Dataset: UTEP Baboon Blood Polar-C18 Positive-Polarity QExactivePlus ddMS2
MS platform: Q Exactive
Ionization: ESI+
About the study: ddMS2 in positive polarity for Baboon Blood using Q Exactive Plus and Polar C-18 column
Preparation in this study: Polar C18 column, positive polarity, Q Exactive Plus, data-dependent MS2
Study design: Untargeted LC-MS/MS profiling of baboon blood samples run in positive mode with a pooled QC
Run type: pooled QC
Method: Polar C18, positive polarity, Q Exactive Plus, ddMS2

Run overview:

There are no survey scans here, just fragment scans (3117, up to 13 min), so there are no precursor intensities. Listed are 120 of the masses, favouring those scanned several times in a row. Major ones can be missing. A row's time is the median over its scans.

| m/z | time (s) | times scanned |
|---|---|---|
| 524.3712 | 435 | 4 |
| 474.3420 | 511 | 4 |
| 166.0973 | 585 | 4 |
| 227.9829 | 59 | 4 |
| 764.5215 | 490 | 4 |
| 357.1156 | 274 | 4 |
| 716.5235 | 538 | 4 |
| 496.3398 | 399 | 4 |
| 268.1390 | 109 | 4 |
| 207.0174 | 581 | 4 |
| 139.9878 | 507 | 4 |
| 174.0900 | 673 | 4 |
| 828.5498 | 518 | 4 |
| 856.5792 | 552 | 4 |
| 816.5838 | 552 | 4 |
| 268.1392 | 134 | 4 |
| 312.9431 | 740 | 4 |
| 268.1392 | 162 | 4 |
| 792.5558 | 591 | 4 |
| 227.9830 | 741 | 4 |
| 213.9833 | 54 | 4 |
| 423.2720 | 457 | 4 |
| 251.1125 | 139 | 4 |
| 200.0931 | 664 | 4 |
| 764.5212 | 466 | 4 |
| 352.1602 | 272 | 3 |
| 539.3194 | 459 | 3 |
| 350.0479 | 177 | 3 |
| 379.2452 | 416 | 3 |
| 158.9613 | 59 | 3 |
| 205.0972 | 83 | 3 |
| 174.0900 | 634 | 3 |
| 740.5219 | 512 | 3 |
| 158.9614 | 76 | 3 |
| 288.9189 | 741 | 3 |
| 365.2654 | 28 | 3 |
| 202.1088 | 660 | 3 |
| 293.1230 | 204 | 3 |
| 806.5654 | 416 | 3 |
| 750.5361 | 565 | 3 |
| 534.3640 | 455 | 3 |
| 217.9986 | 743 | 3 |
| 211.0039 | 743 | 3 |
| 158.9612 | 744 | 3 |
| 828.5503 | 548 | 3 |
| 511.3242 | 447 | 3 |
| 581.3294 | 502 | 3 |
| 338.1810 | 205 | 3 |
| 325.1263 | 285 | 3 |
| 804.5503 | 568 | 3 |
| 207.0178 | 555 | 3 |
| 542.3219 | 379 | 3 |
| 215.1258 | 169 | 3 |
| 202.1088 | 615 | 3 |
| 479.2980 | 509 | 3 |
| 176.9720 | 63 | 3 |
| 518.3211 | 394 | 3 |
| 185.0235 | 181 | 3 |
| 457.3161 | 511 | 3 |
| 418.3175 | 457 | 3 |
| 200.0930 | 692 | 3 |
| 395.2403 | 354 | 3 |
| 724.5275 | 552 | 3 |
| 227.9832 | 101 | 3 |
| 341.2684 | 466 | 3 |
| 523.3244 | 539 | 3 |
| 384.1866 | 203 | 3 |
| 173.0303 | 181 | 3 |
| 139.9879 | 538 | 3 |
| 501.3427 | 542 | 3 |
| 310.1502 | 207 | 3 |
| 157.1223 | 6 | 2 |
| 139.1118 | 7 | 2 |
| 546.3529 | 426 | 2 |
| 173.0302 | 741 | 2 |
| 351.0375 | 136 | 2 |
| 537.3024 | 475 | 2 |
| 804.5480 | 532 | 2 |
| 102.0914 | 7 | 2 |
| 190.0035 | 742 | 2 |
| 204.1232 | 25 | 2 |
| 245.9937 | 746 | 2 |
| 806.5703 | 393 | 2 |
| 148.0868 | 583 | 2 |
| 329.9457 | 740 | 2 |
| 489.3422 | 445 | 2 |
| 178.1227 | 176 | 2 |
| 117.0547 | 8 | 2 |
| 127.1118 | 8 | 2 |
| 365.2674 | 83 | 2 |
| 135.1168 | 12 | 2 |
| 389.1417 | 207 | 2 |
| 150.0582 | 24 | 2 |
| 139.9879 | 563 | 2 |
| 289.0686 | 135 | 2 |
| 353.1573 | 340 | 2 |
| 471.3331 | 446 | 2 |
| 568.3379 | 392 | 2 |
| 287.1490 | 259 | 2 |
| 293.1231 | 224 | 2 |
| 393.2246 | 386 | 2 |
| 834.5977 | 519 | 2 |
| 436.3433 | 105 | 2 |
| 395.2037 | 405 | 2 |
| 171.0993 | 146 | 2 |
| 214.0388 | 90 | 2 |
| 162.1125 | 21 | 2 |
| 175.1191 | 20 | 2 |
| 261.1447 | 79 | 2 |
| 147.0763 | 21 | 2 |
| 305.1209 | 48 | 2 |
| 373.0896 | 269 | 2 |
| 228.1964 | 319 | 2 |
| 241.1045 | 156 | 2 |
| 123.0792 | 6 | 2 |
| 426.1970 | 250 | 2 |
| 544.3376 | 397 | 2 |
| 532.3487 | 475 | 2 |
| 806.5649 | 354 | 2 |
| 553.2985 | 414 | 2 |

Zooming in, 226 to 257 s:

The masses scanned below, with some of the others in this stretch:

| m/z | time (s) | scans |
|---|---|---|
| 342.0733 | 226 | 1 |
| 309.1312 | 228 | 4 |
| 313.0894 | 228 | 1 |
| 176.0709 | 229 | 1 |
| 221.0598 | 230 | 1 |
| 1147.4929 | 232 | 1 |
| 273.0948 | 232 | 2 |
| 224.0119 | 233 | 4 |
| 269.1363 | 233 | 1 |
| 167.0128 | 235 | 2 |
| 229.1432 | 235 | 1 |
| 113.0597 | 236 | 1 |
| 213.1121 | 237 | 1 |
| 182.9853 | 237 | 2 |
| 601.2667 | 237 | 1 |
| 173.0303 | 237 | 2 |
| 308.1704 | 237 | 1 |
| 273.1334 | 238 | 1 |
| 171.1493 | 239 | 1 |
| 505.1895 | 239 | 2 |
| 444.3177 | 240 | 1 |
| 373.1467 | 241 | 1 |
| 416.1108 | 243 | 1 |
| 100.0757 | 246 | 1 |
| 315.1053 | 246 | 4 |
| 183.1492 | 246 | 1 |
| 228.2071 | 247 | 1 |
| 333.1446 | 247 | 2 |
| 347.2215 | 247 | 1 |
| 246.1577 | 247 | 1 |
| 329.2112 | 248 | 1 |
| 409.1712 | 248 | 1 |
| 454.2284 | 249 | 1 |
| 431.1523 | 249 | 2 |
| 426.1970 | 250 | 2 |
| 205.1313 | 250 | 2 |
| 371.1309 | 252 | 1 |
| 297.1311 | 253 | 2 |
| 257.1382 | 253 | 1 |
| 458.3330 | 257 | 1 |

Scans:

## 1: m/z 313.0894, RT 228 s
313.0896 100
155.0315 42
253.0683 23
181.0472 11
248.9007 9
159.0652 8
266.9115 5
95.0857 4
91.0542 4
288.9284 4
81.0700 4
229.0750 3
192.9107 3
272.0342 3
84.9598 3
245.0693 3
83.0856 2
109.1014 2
Assigned product ions: 253.0683 C10H14NaO6+, 181.0472 C7H10NaO4+, 155.0315 C5H8NaO4+. Ion C12H18NaO8+, likely [M+Na]+ of C12H18O8; structure open.
Structure candidates for C12H18O8 [M+Na]+, most likely first:
  2,3-diacetyloxypropyl 2-acetyloxypropanoate, CC(=O)OCC(COC(=O)C(C)OC(C)=O)OC(C)=O: 18%
  2-(2-acetyloxypropanoyloxy)ethyl 2-acetyloxypropanoate, CC(=O)OC(C)C(=O)OCCOC(=O)C(C)OC(C)=O: 9%
  2-(3-acetyloxypropanoyloxy)ethyl 3-acetyloxypropanoate, CC(=O)OCCC(=O)OCCOC(=O)CCOC(C)=O: 4%
  CC(=O)OCC(COC(C)=O)OC(=O)C(C)OC(C)=O (in silico): 3%
  none of these: 66%

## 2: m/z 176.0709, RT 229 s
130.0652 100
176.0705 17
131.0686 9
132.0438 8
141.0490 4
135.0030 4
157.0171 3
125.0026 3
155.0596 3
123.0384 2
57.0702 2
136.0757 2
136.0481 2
Fragments: 132.0438 C8H6NO+, 130.0652 C9H8N+. Ion C10H10NO2+, likely [M+H]+ of C10H9NO2; structure open.
Structure candidates for C10H9NO2 [M+H]+, most likely first:
  Indole-3-acetic acid, O=C(O)Cc1c[nH]c2ccccc12: 40%
  2-(1H-isoindol-1-yl)acetic acid, O=C(O)CC1N=Cc2ccccc21: 3%
  2-indolizin-2-ylacetic acid, O=C(O)Cc1cc2ccccn2c1: 3%
  none of these: 54%

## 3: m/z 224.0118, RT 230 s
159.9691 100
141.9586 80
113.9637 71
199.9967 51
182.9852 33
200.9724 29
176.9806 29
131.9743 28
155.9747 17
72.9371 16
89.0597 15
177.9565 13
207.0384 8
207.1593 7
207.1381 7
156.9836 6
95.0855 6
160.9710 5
Likely inorganic or metal-containing ion.

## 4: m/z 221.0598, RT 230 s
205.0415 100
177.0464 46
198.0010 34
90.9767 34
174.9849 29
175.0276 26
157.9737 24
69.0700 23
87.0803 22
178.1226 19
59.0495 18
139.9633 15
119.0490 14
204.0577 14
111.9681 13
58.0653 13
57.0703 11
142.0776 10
Fragments with one fitting formula: 69.0700 C5H9+, 59.0495 C3H7O+, 58.0653 C3H8N+, 57.0703 C4H9+.

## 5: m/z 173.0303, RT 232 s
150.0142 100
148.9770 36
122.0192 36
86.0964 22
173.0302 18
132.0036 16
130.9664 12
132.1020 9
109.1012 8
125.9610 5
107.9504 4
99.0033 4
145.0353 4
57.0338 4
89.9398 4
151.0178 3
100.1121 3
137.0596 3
No annotation.

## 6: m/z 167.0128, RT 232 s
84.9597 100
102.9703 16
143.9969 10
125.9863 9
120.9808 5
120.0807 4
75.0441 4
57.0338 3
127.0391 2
Likely inorganic or metal-containing ion.

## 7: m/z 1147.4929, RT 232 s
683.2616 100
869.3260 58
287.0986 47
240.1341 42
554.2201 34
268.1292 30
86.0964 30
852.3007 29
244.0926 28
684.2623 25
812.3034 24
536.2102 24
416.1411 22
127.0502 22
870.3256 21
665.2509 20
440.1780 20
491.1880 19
Fragments with one fitting formula: 127.0502 C5H7N2O2+, 86.0964 C5H12N+.

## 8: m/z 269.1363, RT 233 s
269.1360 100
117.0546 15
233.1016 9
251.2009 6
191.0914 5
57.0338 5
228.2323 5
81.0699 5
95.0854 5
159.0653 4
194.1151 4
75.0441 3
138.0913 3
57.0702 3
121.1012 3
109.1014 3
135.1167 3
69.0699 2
Tentative composition C12H22NaO5+. This ion alone may not settle the call.

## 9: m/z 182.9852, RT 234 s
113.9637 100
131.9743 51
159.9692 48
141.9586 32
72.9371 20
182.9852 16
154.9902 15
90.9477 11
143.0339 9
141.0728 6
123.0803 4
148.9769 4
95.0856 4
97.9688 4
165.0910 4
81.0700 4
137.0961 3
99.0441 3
Likely inorganic or metal-containing ion.

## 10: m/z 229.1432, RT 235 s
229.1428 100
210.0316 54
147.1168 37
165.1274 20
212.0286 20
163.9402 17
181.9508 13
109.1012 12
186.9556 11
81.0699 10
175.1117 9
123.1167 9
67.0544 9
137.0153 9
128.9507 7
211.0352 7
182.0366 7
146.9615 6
Neutral losses: 3 H2O to 175.1117, CH2O2 + H2O to 165.1274. Assigned ions: 165.1274 C11H17O+, 147.1168 C11H15+, 109.1012 C8H13+. Tentative composition C12H21O4+.

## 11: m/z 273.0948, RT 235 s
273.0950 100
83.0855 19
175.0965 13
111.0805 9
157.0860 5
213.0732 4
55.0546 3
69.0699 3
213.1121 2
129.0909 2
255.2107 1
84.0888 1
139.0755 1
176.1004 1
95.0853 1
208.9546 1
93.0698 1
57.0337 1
Neutral losses: C2H4O2 to 213.0732. Fragments with one fitting formula: 157.0860 C8H13O3+, 111.0805 C7H11O+, 83.0855 C6H11+, 69.0699 C5H9+, 55.0546 C4H7+. Ranked ion formulas (unconfirmed): C10H18NaO7+ 0.15.

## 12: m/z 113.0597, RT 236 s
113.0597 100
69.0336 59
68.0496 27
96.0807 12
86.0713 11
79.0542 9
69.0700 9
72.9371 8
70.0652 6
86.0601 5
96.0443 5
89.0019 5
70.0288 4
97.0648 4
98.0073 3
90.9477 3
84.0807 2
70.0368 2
Neutral losses: CO2 to 69.0700. Fragments with one fitting formula: 79.0542 C6H7+, 70.0288 C3H4NO+, 69.0700 C5H9+, 69.0336 C4H5O+, 68.0496 C4H6N+.

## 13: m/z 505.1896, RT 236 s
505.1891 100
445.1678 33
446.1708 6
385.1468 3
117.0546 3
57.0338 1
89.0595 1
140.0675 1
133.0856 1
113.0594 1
Neutral losses: C2H4O2 to 445.1678. Fragment formulas: 445.1678 C18H30NaO11+, 385.1468 C16H26NaO9+, 117.0546 C5H9O3+, 57.0338 C3H5O+. Ion C20H34NaO13+, likely [M+Na]+ of C20H34O13; structure open.

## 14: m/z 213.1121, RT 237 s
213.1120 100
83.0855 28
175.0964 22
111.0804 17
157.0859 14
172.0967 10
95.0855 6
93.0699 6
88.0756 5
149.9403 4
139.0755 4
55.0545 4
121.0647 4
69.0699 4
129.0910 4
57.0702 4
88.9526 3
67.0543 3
Fragments: 175.0964 C8H15O4+, 111.0804 C7H11O+, 83.0855 C6H11+. Composition C11H17O4+; not identified further.
Structure candidates, most likely first:
  8-oxo-8-prop-2-ynoxyoctanoic acid, C#CCOC(=O)CCCCCCC(=O)O as [M+H]+: 26%
  8-(oxiran-2-ylmethoxy)-8-oxooctanoic acid, O=C(O)CCCCCCC(=O)OCC1CO1 as [M+H-H2O]+: 12%
  none of these: 62%

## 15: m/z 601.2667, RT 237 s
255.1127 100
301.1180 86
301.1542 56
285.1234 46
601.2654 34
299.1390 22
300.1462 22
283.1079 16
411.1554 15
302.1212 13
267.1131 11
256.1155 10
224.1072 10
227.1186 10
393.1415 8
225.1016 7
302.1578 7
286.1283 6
Fragment formulas: 301.1542 C17H21N2O3+, 301.1180 C16H17N2O4+, 285.1234 C16H17N2O3+, 255.1127 C15H15N2O2+. Ion C33H37N4O7+, likely [M+H]+ of C33H36N4O7; structure open. Class: Tetrapyrroles and derivatives.

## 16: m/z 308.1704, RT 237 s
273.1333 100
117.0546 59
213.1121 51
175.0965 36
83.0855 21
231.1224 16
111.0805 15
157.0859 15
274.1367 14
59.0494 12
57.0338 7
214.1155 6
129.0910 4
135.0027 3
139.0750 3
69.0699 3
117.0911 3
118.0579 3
Neutral losses: H2O + NH3 to 273.1333. Assigned product ions: 273.1333 C13H21O6+, 231.1224 C11H19O5+, 213.1121 C11H17O4+, 175.0965 C8H15O4+, 117.0546 C5H9O3+, 83.0855 C6H11+. Tentative composition C13H26NO7+.

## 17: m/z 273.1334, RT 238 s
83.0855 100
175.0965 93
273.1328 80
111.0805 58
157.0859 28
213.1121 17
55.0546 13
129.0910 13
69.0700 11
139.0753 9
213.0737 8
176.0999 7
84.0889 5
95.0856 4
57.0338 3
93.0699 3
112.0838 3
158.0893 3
Neutral losses: C2H4O2 to 213.1121, C6H10O5 to 111.0805. Assigned product ions: 175.0965 C8H15O4+, 83.0855 C6H11+. Tentative composition C13H21O6+.

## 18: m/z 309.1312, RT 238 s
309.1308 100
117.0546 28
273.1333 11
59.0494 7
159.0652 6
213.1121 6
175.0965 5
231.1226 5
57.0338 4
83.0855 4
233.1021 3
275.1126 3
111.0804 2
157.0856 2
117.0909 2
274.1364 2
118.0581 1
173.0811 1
Tentative composition C14H22NaO6+. This ion alone may not settle the call.

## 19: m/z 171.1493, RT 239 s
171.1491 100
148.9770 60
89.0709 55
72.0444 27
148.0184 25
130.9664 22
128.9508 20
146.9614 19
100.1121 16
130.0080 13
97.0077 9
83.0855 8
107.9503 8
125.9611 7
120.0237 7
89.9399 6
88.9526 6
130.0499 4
Peaks explained: 89.0709 C3H9N2O+, 72.0444 C3H6NO+. Ion C9H19N2O+, likely [M+H]+ of C9H18N2O; structure open.

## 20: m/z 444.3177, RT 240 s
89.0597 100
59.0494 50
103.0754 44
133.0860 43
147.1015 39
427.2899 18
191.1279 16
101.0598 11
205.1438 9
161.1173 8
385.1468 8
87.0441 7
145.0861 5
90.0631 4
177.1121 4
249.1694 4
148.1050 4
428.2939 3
Ion C20H46NO9+, likely [M+NH4]+ of C20H42O9; structure open. Class: Organooxygen compounds.

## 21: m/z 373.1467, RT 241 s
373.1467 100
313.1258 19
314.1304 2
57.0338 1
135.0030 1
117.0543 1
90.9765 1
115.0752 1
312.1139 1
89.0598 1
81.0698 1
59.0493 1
Peaks explained: 313.1258 C13H22NaO7+, 57.0338 C3H5O+. Ion C15H26NaO9+, likely [M+Na]+ of C15H26O9; structure open.
Structure candidates for C15H26O9 [M+Na]+, most likely first:
  (5,6-diacetyloxy-2,3,4-trimethoxyhexyl) acetate, COC(COC(C)=O)C(OC)C(OC)C(COC(C)=O)OC(C)=O: 19%
  none of these: 81%

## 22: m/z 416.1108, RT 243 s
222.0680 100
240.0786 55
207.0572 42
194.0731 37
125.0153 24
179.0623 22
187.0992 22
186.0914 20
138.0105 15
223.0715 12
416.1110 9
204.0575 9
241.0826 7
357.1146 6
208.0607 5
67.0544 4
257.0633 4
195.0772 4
Assigned ions: 240.0786 C12H15ClNO2+, 222.0680 C12H13ClNO+, 207.0572 C12H12ClO+, 194.0731 C11H13ClN+, 179.0623 C11H12Cl+, 125.0153 C7H6Cl+. Ion C18H23ClNO8+, likely [M+H]+ of C18H22ClNO8; structure open. Class: Organooxygen compounds.
Structure candidates for C18H22ClNO8 [M+H]+, most likely first:
  O=C(O)C1OC(ONC2(c3ccccc3Cl)CCCCC2=O)C(O)C(O)C1O (in silico): 22%
  none of these: 78%

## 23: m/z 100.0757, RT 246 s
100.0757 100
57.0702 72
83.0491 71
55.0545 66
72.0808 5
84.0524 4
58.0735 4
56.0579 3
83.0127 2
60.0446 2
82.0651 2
Peaks explained: 83.0491 C5H7O+, 72.0808 C4H10N+, 57.0702 C4H9+, 55.0545 C4H7+. Composition C5H10NO+; not identified further.

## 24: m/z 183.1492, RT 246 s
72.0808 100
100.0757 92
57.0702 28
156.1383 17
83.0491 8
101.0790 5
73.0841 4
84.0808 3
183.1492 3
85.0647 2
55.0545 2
Fragments: 100.0757 C5H10NO+, 72.0808 C4H10N+, 57.0702 C4H9+. Composition C10H19N2O+; not identified further.

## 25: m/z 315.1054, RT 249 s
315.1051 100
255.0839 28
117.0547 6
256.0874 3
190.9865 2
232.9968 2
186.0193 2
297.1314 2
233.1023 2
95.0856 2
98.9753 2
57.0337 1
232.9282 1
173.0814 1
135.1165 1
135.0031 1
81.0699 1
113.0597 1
Fragment formulas: 255.0839 C10H16NaO6+, 233.1023 C10H17O6+, 173.0814 C8H13O4+, 117.0547 C5H9O3+, 95.0856 C7H11+, 57.0337 C3H5O+. Ion C12H20NaO8+, likely [M+Na]+ of C12H20O8; structure open. Class: Glycerolipids.
Structure candidates for C12H20O8 [M+Na]+, most likely first:
  [3-(2,3-diacetyloxypropoxy)-2-hydroxypropyl] acetate, CC(=O)OCC(O)COCC(COC(C)=O)OC(C)=O: 33%
  CC(=O)OCC(COCC(CO)OC(C)=O)OC(C)=O: 16%
  [2-(2,3-diacetyloxypropoxy)-3-hydroxypropyl] acetate, CC(=O)OCC(CO)OCC(COC(C)=O)OC(C)=O: 9%
  [3-acetyloxy-2-(2-acetyloxy-1-methoxyethoxy)propyl] acetate, COC(COC(C)=O)OC(COC(C)=O)COC(C)=O: 3%
  none of these: 39%

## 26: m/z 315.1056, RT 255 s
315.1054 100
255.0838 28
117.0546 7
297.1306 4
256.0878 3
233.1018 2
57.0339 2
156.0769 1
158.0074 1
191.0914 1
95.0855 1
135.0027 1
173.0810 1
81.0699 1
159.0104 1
Assigned product ions: 255.0838 C10H16NaO6+, 233.1018 C10H17O6+, 117.0546 C5H9O3+. Ion C12H20NaO8+, likely [M+Na]+ of C12H20O8; structure open. Class: Glycerolipids.
Structure candidates for C12H20O8 [M+Na]+, most likely first:
  [3-(2,3-diacetyloxypropoxy)-2-hydroxypropyl] acetate, CC(=O)OCC(O)COCC(COC(C)=O)OC(C)=O: 33%
  CC(=O)OCC(COCC(CO)OC(C)=O)OC(C)=O: 16%
  [2-(2,3-diacetyloxypropoxy)-3-hydroxypropyl] acetate, CC(=O)OCC(CO)OCC(COC(C)=O)OC(C)=O: 9%
  [3-acetyloxy-2-(2-acetyloxy-1-methoxyethoxy)propyl] acetate, COC(COC(C)=O)OC(COC(C)=O)COC(C)=O: 3%
  none of these: 39%

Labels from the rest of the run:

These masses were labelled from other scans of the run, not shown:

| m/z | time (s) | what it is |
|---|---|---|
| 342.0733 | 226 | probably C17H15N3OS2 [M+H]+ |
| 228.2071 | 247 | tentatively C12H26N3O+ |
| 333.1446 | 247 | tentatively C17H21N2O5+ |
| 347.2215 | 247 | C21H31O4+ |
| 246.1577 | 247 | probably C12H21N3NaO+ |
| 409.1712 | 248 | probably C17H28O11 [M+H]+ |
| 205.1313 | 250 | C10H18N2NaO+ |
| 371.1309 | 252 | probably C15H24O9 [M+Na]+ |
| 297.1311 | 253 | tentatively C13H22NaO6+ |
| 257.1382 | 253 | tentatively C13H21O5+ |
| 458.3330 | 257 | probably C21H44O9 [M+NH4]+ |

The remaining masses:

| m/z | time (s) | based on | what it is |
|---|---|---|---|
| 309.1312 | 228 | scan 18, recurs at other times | tentatively C14H22NaO6+ (perhaps background, or a peak's tail) |
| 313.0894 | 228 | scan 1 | probably C12H18O8 [M+Na]+ |
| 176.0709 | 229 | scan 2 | probably C10H9NO2 [M+H]+ |
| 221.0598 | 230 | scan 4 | unlabelled |
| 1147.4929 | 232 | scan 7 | unlabelled |
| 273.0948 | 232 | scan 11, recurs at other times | unlabelled (perhaps background, or a peak's tail) |
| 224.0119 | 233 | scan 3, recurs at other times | probably an inorganic or metal-containing ion (perhaps background, or a peak's tail) |
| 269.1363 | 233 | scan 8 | tentatively C12H22NaO5+ |
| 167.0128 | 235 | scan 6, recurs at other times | probably an inorganic or metal-containing ion (perhaps background, or a peak's tail) |
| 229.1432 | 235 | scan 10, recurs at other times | tentatively C12H21O4+ (perhaps background, or a peak's tail) |
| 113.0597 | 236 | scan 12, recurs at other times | unlabelled (perhaps background, or a peak's tail) |
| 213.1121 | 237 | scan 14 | C11H17O4+ |
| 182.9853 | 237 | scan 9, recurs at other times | probably an inorganic or metal-containing ion (perhaps background, or a peak's tail) |
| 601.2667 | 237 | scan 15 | probably C33H36N4O7 [M+H]+ |
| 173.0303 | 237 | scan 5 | unlabelled |
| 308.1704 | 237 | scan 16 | tentatively C13H26NO7+ |
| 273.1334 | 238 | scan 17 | tentatively C13H21O6+ |
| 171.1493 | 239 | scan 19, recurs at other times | probably C9H18N2O [M+H]+ (perhaps background, or a peak's tail) |
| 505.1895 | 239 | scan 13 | probably C20H34O13 [M+Na]+ |
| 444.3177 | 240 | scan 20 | probably C20H42O9 [M+NH4]+ |
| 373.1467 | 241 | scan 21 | probably C15H26O9 [M+Na]+ |
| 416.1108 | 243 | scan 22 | probably C18H22ClNO8 [M+H]+ |
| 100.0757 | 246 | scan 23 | C5H10NO+ |
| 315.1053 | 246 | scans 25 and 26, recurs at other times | probably C12H20O8 [M+Na]+ (perhaps background, or a peak's tail) |
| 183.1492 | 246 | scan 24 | C10H19N2O+ |
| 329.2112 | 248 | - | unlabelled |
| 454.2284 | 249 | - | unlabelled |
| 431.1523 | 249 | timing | probably [M+Na]+ of the molecule that gives 409.1712 (C17H28O11) |
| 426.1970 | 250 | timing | probably [M+NH4]+ of the molecule that gives 409.1712 (C17H28O11) |

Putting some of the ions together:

- At 248 s, 3 masses probably come from one molecule, C17H28O11: 409.1712 [M+H]+, 431.1523 [M+Na]+ and 426.1970 [M+NH4]+.